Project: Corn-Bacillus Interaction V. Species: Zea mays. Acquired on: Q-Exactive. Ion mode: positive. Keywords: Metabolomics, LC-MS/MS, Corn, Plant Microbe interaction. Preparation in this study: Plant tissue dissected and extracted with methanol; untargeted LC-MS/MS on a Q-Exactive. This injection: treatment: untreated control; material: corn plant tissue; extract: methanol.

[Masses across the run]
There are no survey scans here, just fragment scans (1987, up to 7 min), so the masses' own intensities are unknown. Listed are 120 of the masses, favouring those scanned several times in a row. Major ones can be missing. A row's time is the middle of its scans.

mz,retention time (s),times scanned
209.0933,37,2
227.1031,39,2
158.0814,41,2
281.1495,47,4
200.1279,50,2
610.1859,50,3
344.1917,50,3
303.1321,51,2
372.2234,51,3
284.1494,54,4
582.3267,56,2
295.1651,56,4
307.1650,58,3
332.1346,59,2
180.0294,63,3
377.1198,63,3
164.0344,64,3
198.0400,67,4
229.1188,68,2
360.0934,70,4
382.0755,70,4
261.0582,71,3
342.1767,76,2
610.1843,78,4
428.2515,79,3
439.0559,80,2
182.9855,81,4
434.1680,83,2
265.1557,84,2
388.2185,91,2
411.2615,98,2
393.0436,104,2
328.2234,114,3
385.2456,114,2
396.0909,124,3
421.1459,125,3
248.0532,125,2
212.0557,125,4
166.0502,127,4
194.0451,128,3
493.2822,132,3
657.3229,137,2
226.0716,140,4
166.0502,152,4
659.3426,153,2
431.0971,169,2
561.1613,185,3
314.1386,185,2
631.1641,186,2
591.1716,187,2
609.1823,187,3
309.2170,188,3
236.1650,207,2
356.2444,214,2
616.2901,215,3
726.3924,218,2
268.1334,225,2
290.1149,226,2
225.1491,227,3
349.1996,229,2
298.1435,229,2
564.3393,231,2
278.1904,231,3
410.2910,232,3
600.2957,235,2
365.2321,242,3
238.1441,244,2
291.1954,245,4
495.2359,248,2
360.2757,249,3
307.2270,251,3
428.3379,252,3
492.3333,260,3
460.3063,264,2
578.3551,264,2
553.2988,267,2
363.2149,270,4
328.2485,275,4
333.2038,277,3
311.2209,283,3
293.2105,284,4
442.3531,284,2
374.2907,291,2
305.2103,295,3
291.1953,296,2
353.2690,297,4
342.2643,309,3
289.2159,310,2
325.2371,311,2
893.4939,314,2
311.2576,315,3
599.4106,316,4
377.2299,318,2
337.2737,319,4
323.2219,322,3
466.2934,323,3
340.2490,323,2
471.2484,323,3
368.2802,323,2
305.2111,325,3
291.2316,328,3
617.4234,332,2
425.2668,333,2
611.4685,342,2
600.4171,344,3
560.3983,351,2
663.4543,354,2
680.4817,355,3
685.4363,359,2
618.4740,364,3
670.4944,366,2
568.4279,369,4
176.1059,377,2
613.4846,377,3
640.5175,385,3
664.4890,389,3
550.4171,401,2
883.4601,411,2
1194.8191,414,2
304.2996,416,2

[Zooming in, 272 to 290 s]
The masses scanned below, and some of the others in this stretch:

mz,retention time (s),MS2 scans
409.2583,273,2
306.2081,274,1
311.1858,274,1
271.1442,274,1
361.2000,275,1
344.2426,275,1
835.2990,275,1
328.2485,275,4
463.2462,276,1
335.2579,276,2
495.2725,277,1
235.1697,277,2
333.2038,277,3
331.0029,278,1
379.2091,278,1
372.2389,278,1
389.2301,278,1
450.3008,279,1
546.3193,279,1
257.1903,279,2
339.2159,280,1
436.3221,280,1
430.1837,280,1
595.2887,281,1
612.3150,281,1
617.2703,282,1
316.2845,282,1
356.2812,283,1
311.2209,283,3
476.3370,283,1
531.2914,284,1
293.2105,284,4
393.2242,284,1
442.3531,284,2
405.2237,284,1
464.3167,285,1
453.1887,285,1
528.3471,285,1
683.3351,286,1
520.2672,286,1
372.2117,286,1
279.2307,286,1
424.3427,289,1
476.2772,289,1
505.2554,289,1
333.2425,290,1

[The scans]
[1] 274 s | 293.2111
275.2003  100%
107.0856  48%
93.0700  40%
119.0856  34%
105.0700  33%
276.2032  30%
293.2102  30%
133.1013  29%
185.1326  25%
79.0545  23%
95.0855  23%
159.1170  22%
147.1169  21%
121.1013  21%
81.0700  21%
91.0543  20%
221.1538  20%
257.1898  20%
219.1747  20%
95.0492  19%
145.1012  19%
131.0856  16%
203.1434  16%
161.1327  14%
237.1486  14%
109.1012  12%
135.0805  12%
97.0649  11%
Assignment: Composition C18H29O3+; not identified further.
Annotated peaks:
293.2102: precursor
275.2003: C18H27O2+ loss of H2O
257.1898: C18H25O+ loss of 2 H2O
237.1486: C14H21O3+ loss of C4H8
221.1538: C14H21O2+ loss of C4H8O
219.1747: C15H23O+ loss of C3H6O2
203.1434: C14H19O+ loss of C4H10O2
161.1327: C12H17+
159.1170: C12H15+
147.1169: C11H15+
145.1012: C11H13+
135.0805: C9H11O+
133.1013: C10H13+
131.0856: C10H11+
119.0856: C9H11+
109.1012: C8H13+
107.0856: C8H11+
105.0700: C8H9+
97.0649: C6H9O+
95.0855: C7H11+
95.0492: C6H7O+
93.0700: C7H9+
91.0543: C7H7+
81.0700: C6H9+
79.0545: C6H7+

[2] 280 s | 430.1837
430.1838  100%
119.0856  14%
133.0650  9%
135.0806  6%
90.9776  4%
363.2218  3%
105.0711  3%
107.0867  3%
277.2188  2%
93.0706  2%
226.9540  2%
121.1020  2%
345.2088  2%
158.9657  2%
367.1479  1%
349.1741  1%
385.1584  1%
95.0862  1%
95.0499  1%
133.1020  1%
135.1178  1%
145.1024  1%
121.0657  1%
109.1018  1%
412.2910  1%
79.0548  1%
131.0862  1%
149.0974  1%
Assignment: Best ion formula, uncertain: C21H29NNaO7+. This ion alone may not settle the call.
Annotated peaks:
430.1838: precursor
135.1178: C10H15+
135.0806: C9H11O+
133.1020: C10H13+
133.0650: C9H9O+
131.0862: C10H11+
121.0657: C8H9O+
119.0856: C9H11+
109.1018: C8H13+
95.0862: C7H11+
95.0499: C6H7O+
93.0706: C7H9+
79.0548: C6H7+

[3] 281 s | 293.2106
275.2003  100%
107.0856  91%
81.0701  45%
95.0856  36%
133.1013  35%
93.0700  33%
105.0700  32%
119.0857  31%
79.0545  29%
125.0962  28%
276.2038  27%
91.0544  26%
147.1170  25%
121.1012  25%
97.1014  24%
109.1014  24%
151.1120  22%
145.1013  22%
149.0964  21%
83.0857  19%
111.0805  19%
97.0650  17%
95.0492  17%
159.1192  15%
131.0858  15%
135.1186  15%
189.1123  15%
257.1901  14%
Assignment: Composition C18H29O3+; not identified further. Class: Fatty Acyls.
Annotated peaks:
275.2003: C18H27O2+ loss of H2O
257.1901: C18H25O+ loss of 2 H2O
151.1120: C10H15O+
149.0964: C10H13O+
147.1170: C11H15+
145.1013: C11H13+
133.1013: C10H13+
131.0858: C10H11+
125.0962: C8H13O+
119.0857: C9H11+
111.0805: C7H11O+
109.1014: C8H13+
107.0856: C8H11+
105.0700: C8H9+
97.1014: C7H13+
97.0650: C6H9O+
95.0856: C7H11+
95.0492: C6H7O+
93.0700: C7H9+
91.0544: C7H7+
83.0857: C6H11+
81.0701: C6H9+
79.0545: C6H7+

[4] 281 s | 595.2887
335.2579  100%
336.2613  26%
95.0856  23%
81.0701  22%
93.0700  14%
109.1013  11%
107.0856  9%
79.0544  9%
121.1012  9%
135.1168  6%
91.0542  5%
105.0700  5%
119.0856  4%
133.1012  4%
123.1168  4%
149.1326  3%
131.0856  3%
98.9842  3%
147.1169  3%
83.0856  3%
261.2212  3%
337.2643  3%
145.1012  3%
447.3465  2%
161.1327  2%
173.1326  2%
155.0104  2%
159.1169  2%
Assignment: Likely the lipid LPI 18:3 (C27H47O12P, [M+H]+).
Annotated peaks:
335.2579: C21H35O3+
135.1168: C10H15+
133.1012: C10H13+
119.0856: C9H11+
109.1013: C8H13+
107.0856: C8H11+
105.0700: C8H9+
95.0856: C7H11+
93.0700: C7H9+
91.0542: C7H7+
81.0701: C6H9+
79.0544: C6H7+

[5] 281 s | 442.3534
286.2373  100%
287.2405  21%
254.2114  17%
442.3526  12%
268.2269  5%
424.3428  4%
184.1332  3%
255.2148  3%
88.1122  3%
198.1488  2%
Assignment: Best ion formula, uncertain: C25H48NO5+.
Annotated peaks:
442.3526: precursor
424.3428: C25H46NO4+ loss of H2O
286.2373: C16H32NO3+
268.2269: C16H30NO2+
254.2114: C15H28NO2+

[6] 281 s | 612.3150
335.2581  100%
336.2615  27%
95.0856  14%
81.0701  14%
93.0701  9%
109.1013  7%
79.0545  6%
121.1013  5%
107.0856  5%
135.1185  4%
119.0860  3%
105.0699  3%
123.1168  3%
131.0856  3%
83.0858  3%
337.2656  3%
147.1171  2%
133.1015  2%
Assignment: Comes out with scan 4, and together they fit one molecule, C27H47O12P, as [M+H]+ there and [M+NH4]+ here. A weak lead: LPI 18:3, C27H47O12P, [M+NH4]+.
Annotated peaks:
335.2581: C21H35O3+
109.1013: C8H13+
107.0856: C8H11+
95.0856: C7H11+
93.0701: C7H9+
81.0701: C6H9+
79.0545: C6H7+

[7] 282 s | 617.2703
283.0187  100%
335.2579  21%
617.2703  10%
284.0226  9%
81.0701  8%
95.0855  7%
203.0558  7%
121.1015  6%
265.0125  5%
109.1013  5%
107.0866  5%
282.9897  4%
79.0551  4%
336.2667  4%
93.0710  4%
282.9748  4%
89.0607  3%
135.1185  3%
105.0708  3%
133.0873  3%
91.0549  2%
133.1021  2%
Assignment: Appears at about the same time as scan 4, and the two masses fit one molecule, C27H47O12P, as [M+H]+ there and [M+Na]+ here. A weak lead: LPI 18:3, C27H47O12P, [M+Na]+.
Annotated peaks:
617.2703: precursor
283.0187: C6H13NaO9P+
203.0558: C8H11O6+
109.1013: C8H13+
107.0866: C8H11+
95.0855: C7H11+
81.0701: C6H9+
79.0551: C6H7+

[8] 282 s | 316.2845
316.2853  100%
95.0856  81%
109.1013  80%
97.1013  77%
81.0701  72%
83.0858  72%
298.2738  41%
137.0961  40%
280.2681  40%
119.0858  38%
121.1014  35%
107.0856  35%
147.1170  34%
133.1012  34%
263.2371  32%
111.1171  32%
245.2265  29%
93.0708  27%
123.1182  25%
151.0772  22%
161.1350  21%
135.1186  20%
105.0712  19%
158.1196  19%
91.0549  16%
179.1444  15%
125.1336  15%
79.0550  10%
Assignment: Composition C18H38NO3+; not identified further.
Annotated peaks:
316.2853: precursor
298.2738: C18H36NO2+ loss of H2O
263.2371: C18H31O+ loss of 2 H2O + NH3
245.2265: C18H29+
147.1170: C11H15+
137.0961: C9H13O+
133.1012: C10H13+
125.1336: C9H17+
119.0858: C9H11+
111.1171: C8H15+
109.1013: C8H13+
107.0856: C8H11+
97.1013: C7H13+
95.0856: C7H11+
93.0708: C7H9+
91.0549: C7H7+
83.0858: C6H11+
81.0701: C6H9+
79.0550: C6H7+

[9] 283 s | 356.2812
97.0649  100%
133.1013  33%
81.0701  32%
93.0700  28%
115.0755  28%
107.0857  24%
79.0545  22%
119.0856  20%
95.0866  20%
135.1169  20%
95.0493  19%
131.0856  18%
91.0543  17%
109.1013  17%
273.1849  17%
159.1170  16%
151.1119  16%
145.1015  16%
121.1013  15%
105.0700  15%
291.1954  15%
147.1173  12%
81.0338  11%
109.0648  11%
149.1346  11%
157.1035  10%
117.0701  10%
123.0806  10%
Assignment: Best ion formula, uncertain: C20H38NO4+.
Annotated peaks:
159.1170: C12H15+
151.1119: C10H15O+
147.1173: C11H15+
145.1015: C11H13+
135.1169: C10H15+
133.1013: C10H13+
131.0856: C10H11+
123.0806: C8H11O+
119.0856: C9H11+
117.0701: C9H9+
115.0755: C6H11O2+
109.1013: C8H13+
109.0648: C7H9O+
107.0857: C8H11+
105.0700: C8H9+
97.0649: C6H9O+
95.0866: C7H11+
95.0493: C6H7O+
93.0700: C7H9+
91.0543: C7H7+
81.0701: C6H9+
81.0338: C5H5O+
79.0545: C6H7+

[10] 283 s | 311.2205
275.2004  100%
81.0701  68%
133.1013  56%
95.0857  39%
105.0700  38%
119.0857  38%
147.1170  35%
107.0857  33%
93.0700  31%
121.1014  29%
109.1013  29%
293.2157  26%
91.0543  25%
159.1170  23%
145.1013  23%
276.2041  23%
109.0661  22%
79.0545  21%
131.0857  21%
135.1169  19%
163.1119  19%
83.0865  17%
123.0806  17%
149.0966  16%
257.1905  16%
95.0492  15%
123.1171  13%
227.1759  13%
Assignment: Composition C18H31O4+; not identified further. Class: Fatty Acyls.
Annotated peaks:
275.2004: C18H27O2+ loss of 2 H2O
257.1905: C18H25O+ loss of 3 H2O
163.1119: C11H15O+
159.1170: C12H15+
149.0966: C10H13O+
147.1170: C11H15+
145.1013: C11H13+
135.1169: C10H15+
133.1013: C10H13+
131.0857: C10H11+
123.1171: C9H15+
123.0806: C8H11O+
119.0857: C9H11+
109.1013: C8H13+
107.0857: C8H11+
105.0700: C8H9+
95.0857: C7H11+
95.0492: C6H7O+
93.0700: C7H9+
91.0543: C7H7+
83.0865: C6H11+
81.0701: C6H9+
79.0545: C6H7+

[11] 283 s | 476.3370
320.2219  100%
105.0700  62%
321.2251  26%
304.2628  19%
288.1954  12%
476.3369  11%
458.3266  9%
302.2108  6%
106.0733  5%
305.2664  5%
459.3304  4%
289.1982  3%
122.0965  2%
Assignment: Best ion formula, uncertain: C28H46NO5+. A better scan would help confirm this.
Annotated peaks:
476.3369: precursor
458.3266: C28H44NO4+ loss of H2O
320.2219: C19H30NO3+
304.2628: C20H34NO+
302.2108: C19H28NO2+
288.1954: C18H26NO2+
105.0700: C8H9+

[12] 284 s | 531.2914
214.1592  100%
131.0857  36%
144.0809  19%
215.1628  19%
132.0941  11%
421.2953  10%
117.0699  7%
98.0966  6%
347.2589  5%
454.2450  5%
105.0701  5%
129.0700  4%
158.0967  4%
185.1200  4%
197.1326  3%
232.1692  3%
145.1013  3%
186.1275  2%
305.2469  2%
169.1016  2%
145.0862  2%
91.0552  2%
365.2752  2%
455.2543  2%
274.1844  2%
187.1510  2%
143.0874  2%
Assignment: Small ions: 144.0809 C10H10N+, 131.0857 C10H11+, 117.0699 C9H9+, 98.0966 C6H12N+.

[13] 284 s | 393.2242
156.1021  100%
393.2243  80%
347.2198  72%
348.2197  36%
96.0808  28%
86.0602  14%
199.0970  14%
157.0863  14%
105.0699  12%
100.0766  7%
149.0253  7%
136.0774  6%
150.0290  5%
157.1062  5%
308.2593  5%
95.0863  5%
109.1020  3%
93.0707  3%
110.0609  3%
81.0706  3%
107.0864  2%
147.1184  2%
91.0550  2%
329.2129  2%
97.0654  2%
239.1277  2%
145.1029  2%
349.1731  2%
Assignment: Best ion formula, uncertain: C20H34NaO6+.

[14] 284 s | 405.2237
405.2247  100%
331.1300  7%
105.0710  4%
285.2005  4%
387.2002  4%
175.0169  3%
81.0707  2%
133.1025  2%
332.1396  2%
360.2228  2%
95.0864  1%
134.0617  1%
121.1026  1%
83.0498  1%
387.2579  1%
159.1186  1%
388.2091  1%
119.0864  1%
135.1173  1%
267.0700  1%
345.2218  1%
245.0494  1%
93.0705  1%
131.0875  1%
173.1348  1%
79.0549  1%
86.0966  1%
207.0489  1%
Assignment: Small ions: 135.1173 C10H15+, 119.0864 C9H11+, 95.0864 C7H11+, 93.0705 C7H9+, 86.0966 C5H12N+, 83.0498 C5H7O+, 81.0707 C6H9+, 79.0549 C6H7+.

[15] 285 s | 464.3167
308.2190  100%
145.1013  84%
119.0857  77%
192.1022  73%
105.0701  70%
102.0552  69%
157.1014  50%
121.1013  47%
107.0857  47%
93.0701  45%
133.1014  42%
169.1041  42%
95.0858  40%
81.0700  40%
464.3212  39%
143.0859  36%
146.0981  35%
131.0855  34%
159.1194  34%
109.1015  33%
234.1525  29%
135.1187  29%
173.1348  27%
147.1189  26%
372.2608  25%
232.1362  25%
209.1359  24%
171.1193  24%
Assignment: Small ions: 157.1014 C12H13+, 145.1013 C11H13+, 143.0859 C11H11+, 133.1014 C10H13+, 131.0855 C10H11+, 119.0857 C9H11+, 109.1015 C8H13+, 107.0857 C8H11+, 105.0701 C8H9+, 102.0552 C4H8NO2+, 95.0858 C7H11+, 93.0701 C7H9+, 81.0700 C6H9+.

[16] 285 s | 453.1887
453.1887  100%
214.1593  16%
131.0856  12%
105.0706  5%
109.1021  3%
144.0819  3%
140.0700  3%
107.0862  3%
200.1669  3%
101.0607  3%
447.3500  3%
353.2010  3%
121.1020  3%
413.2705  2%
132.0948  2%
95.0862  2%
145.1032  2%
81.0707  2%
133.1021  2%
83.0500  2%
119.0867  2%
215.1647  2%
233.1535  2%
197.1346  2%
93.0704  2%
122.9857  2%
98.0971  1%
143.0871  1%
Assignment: C24H30NaO7+; most likely C24H30O7 as [M+Na]+. No structure assigned. This ion alone may not settle the call.
Annotated peaks:
453.1887: precursor
233.1535: C15H21O2+
133.1021: C10H13+
131.0856: C10H11+
119.0867: C9H11+
109.1021: C8H13+
107.0862: C8H11+
105.0706: C8H9+
101.0607: C5H9O2+
95.0862: C7H11+
93.0704: C7H9+
83.0500: C5H7O+
81.0707: C6H9+

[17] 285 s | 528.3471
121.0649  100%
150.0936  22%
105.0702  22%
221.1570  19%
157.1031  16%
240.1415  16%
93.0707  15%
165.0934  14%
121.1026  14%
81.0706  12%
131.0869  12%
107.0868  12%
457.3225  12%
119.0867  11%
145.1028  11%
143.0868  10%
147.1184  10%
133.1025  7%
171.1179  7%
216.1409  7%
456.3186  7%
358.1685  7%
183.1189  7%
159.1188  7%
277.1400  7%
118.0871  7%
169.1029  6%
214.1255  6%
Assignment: Small ions: 171.1179 C13H15+, 118.0871 C5H12NO2+, 105.0702 C8H9+, 93.0707 C7H9+, 81.0706 C6H9+.

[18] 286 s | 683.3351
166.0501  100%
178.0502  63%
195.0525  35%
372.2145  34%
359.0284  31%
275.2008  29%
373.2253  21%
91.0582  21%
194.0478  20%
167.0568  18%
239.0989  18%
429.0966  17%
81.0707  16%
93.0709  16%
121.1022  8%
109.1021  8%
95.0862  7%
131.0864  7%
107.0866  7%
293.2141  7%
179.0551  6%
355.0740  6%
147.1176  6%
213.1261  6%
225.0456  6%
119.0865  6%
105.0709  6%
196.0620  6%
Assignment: Small ions: 147.1176 C11H15+, 131.0864 C10H11+, 119.0865 C9H11+, 109.1021 C8H13+, 107.0866 C8H11+, 105.0709 C8H9+, 95.0862 C7H11+, 93.0709 C7H9+, 81.0707 C6H9+.

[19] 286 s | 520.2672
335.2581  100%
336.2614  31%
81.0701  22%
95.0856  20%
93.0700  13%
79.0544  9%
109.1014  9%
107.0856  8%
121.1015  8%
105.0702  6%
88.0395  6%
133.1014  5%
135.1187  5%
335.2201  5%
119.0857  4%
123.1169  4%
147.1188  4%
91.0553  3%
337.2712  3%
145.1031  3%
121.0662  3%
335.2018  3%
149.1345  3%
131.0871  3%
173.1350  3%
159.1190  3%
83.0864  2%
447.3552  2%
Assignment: Composition C24H43NO9P+; not identified further. Class: Glycerophospholipids.
Annotated peaks:
335.2581: C21H35O3+
133.1014: C10H13+
119.0857: C9H11+
109.1014: C8H13+
107.0856: C8H11+
105.0702: C8H9+
95.0856: C7H11+
93.0700: C7H9+
88.0395: C3H6NO2+
81.0701: C6H9+
79.0544: C6H7+

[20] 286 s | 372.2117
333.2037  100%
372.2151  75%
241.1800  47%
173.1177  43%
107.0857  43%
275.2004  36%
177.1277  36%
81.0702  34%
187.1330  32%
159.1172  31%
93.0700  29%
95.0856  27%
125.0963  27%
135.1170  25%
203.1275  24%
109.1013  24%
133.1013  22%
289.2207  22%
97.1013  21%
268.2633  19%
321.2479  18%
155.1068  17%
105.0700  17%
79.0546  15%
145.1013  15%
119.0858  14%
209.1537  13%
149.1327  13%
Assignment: Small ions: 173.1177 C9H17O3+, 159.1172 C12H15+, 149.1327 C11H17+, 145.1013 C11H13+, 135.1170 C10H15+, 133.1013 C10H13+, 119.0858 C9H11+, 109.1013 C8H13+, 107.0857 C8H11+, 105.0700 C8H9+, 97.1013 C7H13+, 95.0856 C7H11+, 93.0700 C7H9+, 81.0702 C6H9+, 79.0546 C6H7+. Tentative formulas, best first: C17H30N3O6+ 0.46.

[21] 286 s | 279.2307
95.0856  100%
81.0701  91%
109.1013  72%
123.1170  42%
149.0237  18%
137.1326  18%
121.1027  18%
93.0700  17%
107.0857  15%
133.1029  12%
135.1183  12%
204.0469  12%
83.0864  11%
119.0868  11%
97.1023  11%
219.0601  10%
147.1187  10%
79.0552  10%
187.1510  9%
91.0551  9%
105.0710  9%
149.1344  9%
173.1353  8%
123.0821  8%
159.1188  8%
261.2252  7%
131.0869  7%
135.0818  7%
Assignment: Small ions: 137.1326 C10H17+, 123.1170 C9H15+, 109.1013 C8H13+, 107.0857 C8H11+, 95.0856 C7H11+, 93.0700 C7H9+, 83.0864 C6H11+, 81.0701 C6H9+, 79.0552 C6H7+. Tentative formulas, best first: C18H31O2+ 0.16.

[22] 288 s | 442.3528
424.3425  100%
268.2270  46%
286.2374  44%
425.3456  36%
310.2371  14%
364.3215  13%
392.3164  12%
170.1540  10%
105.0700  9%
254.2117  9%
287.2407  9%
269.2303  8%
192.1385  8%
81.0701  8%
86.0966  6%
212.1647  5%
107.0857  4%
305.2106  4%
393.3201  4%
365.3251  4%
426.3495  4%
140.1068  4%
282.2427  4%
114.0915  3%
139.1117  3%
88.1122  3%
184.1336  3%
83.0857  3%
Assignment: C25H48NO5+; most likely C25H47NO5 as [M+H]+. No structure assigned.
Annotated peaks:
424.3425: C25H46NO4+ loss of H2O
392.3164: C24H42NO3+
364.3215: C23H42NO2+ loss of C2H6O3
310.2371: C18H32NO3+
286.2374: C16H32NO3+
268.2270: C16H30NO2+
254.2117: C15H28NO2+
212.1647: C12H22NO2+
192.1385: C12H18NO+
170.1540: C10H20NO+
107.0857: C8H11+
105.0700: C8H9+
86.0966: C5H12N+
81.0701: C6H9+

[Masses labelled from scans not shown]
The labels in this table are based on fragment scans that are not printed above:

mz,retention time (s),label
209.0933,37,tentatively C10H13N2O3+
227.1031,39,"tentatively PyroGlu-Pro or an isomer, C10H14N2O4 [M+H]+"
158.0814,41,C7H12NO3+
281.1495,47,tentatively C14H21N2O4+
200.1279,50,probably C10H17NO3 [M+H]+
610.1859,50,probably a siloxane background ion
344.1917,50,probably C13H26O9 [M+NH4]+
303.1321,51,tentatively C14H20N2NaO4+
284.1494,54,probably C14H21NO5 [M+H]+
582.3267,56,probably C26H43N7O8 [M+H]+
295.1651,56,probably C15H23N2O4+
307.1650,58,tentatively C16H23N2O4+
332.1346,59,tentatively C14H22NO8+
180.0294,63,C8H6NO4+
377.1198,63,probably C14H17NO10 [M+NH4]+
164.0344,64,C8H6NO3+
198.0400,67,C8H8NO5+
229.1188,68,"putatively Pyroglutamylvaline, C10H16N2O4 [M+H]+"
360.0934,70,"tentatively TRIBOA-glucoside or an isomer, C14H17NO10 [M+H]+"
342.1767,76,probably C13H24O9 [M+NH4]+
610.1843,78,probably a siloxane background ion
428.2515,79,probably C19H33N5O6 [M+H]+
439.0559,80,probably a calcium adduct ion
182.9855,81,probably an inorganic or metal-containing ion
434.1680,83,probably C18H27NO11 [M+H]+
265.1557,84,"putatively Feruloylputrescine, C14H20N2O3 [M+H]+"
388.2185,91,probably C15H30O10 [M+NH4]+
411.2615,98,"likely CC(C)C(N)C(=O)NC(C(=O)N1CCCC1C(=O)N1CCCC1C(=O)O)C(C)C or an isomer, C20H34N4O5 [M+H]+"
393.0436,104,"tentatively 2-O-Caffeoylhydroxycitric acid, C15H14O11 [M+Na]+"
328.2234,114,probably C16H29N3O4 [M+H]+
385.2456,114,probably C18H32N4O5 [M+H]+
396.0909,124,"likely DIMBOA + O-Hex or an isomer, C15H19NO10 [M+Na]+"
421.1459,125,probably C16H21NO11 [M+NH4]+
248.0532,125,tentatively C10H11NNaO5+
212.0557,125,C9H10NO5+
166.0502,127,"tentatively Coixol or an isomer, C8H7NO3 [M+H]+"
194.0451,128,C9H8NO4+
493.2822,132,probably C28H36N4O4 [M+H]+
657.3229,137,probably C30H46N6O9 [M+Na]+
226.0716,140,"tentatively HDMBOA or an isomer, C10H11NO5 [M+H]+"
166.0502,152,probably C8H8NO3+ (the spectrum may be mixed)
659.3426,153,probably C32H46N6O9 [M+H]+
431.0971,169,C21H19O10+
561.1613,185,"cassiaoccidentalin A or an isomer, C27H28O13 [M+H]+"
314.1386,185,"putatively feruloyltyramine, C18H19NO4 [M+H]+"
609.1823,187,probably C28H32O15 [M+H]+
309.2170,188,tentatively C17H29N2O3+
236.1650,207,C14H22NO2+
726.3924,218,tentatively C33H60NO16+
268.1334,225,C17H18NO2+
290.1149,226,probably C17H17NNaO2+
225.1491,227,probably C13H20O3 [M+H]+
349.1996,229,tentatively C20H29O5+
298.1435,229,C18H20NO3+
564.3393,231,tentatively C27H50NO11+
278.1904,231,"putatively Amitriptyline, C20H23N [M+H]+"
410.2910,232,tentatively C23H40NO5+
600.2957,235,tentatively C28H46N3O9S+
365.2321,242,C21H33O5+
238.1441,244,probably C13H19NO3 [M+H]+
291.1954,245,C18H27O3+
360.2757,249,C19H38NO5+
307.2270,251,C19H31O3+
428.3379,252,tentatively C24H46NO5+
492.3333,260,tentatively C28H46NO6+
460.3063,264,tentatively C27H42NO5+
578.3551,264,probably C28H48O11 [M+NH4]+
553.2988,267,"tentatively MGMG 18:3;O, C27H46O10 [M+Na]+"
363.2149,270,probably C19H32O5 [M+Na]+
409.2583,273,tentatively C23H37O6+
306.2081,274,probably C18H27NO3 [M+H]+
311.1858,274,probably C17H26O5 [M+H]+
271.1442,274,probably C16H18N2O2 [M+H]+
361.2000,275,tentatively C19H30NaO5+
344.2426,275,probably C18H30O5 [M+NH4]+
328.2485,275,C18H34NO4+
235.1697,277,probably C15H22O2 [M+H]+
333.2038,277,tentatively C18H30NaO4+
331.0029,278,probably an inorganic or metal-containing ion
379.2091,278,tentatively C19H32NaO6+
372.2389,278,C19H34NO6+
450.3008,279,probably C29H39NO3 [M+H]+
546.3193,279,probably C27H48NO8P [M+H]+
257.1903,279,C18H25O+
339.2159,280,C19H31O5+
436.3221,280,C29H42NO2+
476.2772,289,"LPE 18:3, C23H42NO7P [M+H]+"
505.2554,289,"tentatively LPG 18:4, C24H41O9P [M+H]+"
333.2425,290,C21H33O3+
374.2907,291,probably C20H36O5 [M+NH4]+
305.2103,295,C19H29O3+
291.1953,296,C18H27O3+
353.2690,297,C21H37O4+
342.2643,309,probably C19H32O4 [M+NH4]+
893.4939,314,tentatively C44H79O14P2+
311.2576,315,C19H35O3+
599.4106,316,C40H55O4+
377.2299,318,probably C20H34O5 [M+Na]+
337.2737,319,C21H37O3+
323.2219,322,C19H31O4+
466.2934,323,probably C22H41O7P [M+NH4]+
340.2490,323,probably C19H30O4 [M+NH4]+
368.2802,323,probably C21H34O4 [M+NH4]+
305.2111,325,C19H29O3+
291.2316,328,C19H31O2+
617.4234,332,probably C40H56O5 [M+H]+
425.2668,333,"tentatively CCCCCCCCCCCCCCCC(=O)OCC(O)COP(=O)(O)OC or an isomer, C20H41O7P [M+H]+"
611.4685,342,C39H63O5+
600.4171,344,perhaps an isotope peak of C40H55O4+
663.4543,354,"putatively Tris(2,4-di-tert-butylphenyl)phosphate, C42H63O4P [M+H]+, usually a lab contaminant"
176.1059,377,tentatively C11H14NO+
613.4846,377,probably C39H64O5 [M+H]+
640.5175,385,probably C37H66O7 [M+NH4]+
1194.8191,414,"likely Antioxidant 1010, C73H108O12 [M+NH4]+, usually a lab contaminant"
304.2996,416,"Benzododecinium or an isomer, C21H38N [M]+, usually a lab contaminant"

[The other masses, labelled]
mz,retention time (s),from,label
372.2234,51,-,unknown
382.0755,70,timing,probably [M+Na]+ of the molecule that gives 360.0934 (tentatively TRIBOA-glucoside or an isomer)
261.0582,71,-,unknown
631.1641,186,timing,probably [M+Na]+ of the molecule that gives 609.1823 (C28H32O15)
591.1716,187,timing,probably [M+H-H2O]+ of the molecule that gives 609.1823 (C28H32O15)
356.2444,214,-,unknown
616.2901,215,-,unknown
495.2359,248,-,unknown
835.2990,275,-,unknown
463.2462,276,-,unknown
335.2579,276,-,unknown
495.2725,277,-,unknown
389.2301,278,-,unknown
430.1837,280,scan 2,tentatively C21H29NNaO7+
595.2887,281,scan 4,"likely LPI 18:3, C27H47O12P [M+H]+"
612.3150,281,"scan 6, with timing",probably [M+NH4]+ of the molecule that gives 595.2887 (likely LPI 18:3)
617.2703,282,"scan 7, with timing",probably [M+Na]+ of the molecule that gives 595.2887 (likely LPI 18:3)
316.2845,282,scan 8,C18H38NO3+
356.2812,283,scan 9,tentatively C20H38NO4+
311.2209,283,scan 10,C18H31O4+
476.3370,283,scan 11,tentatively C28H46NO5+
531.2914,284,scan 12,unknown
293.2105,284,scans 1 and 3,C18H29O3+
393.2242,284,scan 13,tentatively C20H34NaO6+
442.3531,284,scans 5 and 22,probably C25H47NO5 [M+H]+
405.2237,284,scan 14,unknown
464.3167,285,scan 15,unknown
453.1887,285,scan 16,probably C24H30O7 [M+Na]+
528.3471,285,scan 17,unknown
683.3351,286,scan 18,unknown
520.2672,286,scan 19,C24H43NO9P+
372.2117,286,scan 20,unknown
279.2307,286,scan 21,unknown
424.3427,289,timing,probably [M+H-H2O]+ of the molecule that gives 442.3531 (C25H47NO5)
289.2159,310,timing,probably [M+H-2H2O]+ of the molecule that gives 342.2643 (C19H32O4)
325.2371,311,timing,probably [M+H]+ of the molecule that gives 342.2643 (C19H32O4)
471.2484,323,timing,probably [M+Na]+ of the molecule that gives 466.2934 (C22H41O7P)
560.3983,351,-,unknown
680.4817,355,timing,"probably [M+NH4]+ of the molecule that gives 663.4543 (putatively Tris(2,4-di-tert-butylphenyl)phosphate), usually a lab contaminant"
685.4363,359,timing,"probably [M+Na]+ of the molecule that gives 663.4543 (putatively Tris(2,4-di-tert-butylphenyl)phosphate), usually a lab contaminant"
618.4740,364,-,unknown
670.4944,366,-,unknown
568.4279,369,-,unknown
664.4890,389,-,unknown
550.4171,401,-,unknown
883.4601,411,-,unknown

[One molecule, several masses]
- At 70 s, 2 masses probably come from one molecule, tentatively TRIBOA-glucoside or an isomer (C14H17NO10): 360.0934 [M+H]+ and 382.0755 [M+Na]+.
- At 187 s, 3 masses probably come from one molecule, C28H32O15: 609.1823 [M+H]+, 631.1641 [M+Na]+ and 591.1716 [M+H-H2O]+.
- At 281 s, 3 masses probably come from one molecule, likely LPI 18:3 (C27H47O12P): 595.2887 [M+H]+, 617.2703 [M+Na]+ and 612.3150 [M+NH4]+.
- At 284 s, 2 masses probably come from one molecule, C25H47NO5: 442.3531 [M+H]+ and 424.3427 [M+H-H2O]+.
- At 309 s, 3 masses probably come from one molecule, C19H32O4: 342.2643 [M+NH4]+, 325.2371 [M+H]+ and 289.2159 [M+H-2H2O]+.
- At 323 s, 2 masses probably come from one molecule, C22H41O7P: 466.2934 [M+NH4]+ and 471.2484 [M+Na]+.
- At 354 s, 3 masses probably come from one molecule, putatively Tris(2,4-di-tert-butylphenyl)phosphate (C42H63O4P), usually a lab contaminant: 663.4543 [M+H]+, 685.4363 [M+Na]+ and 680.4817 [M+NH4]+.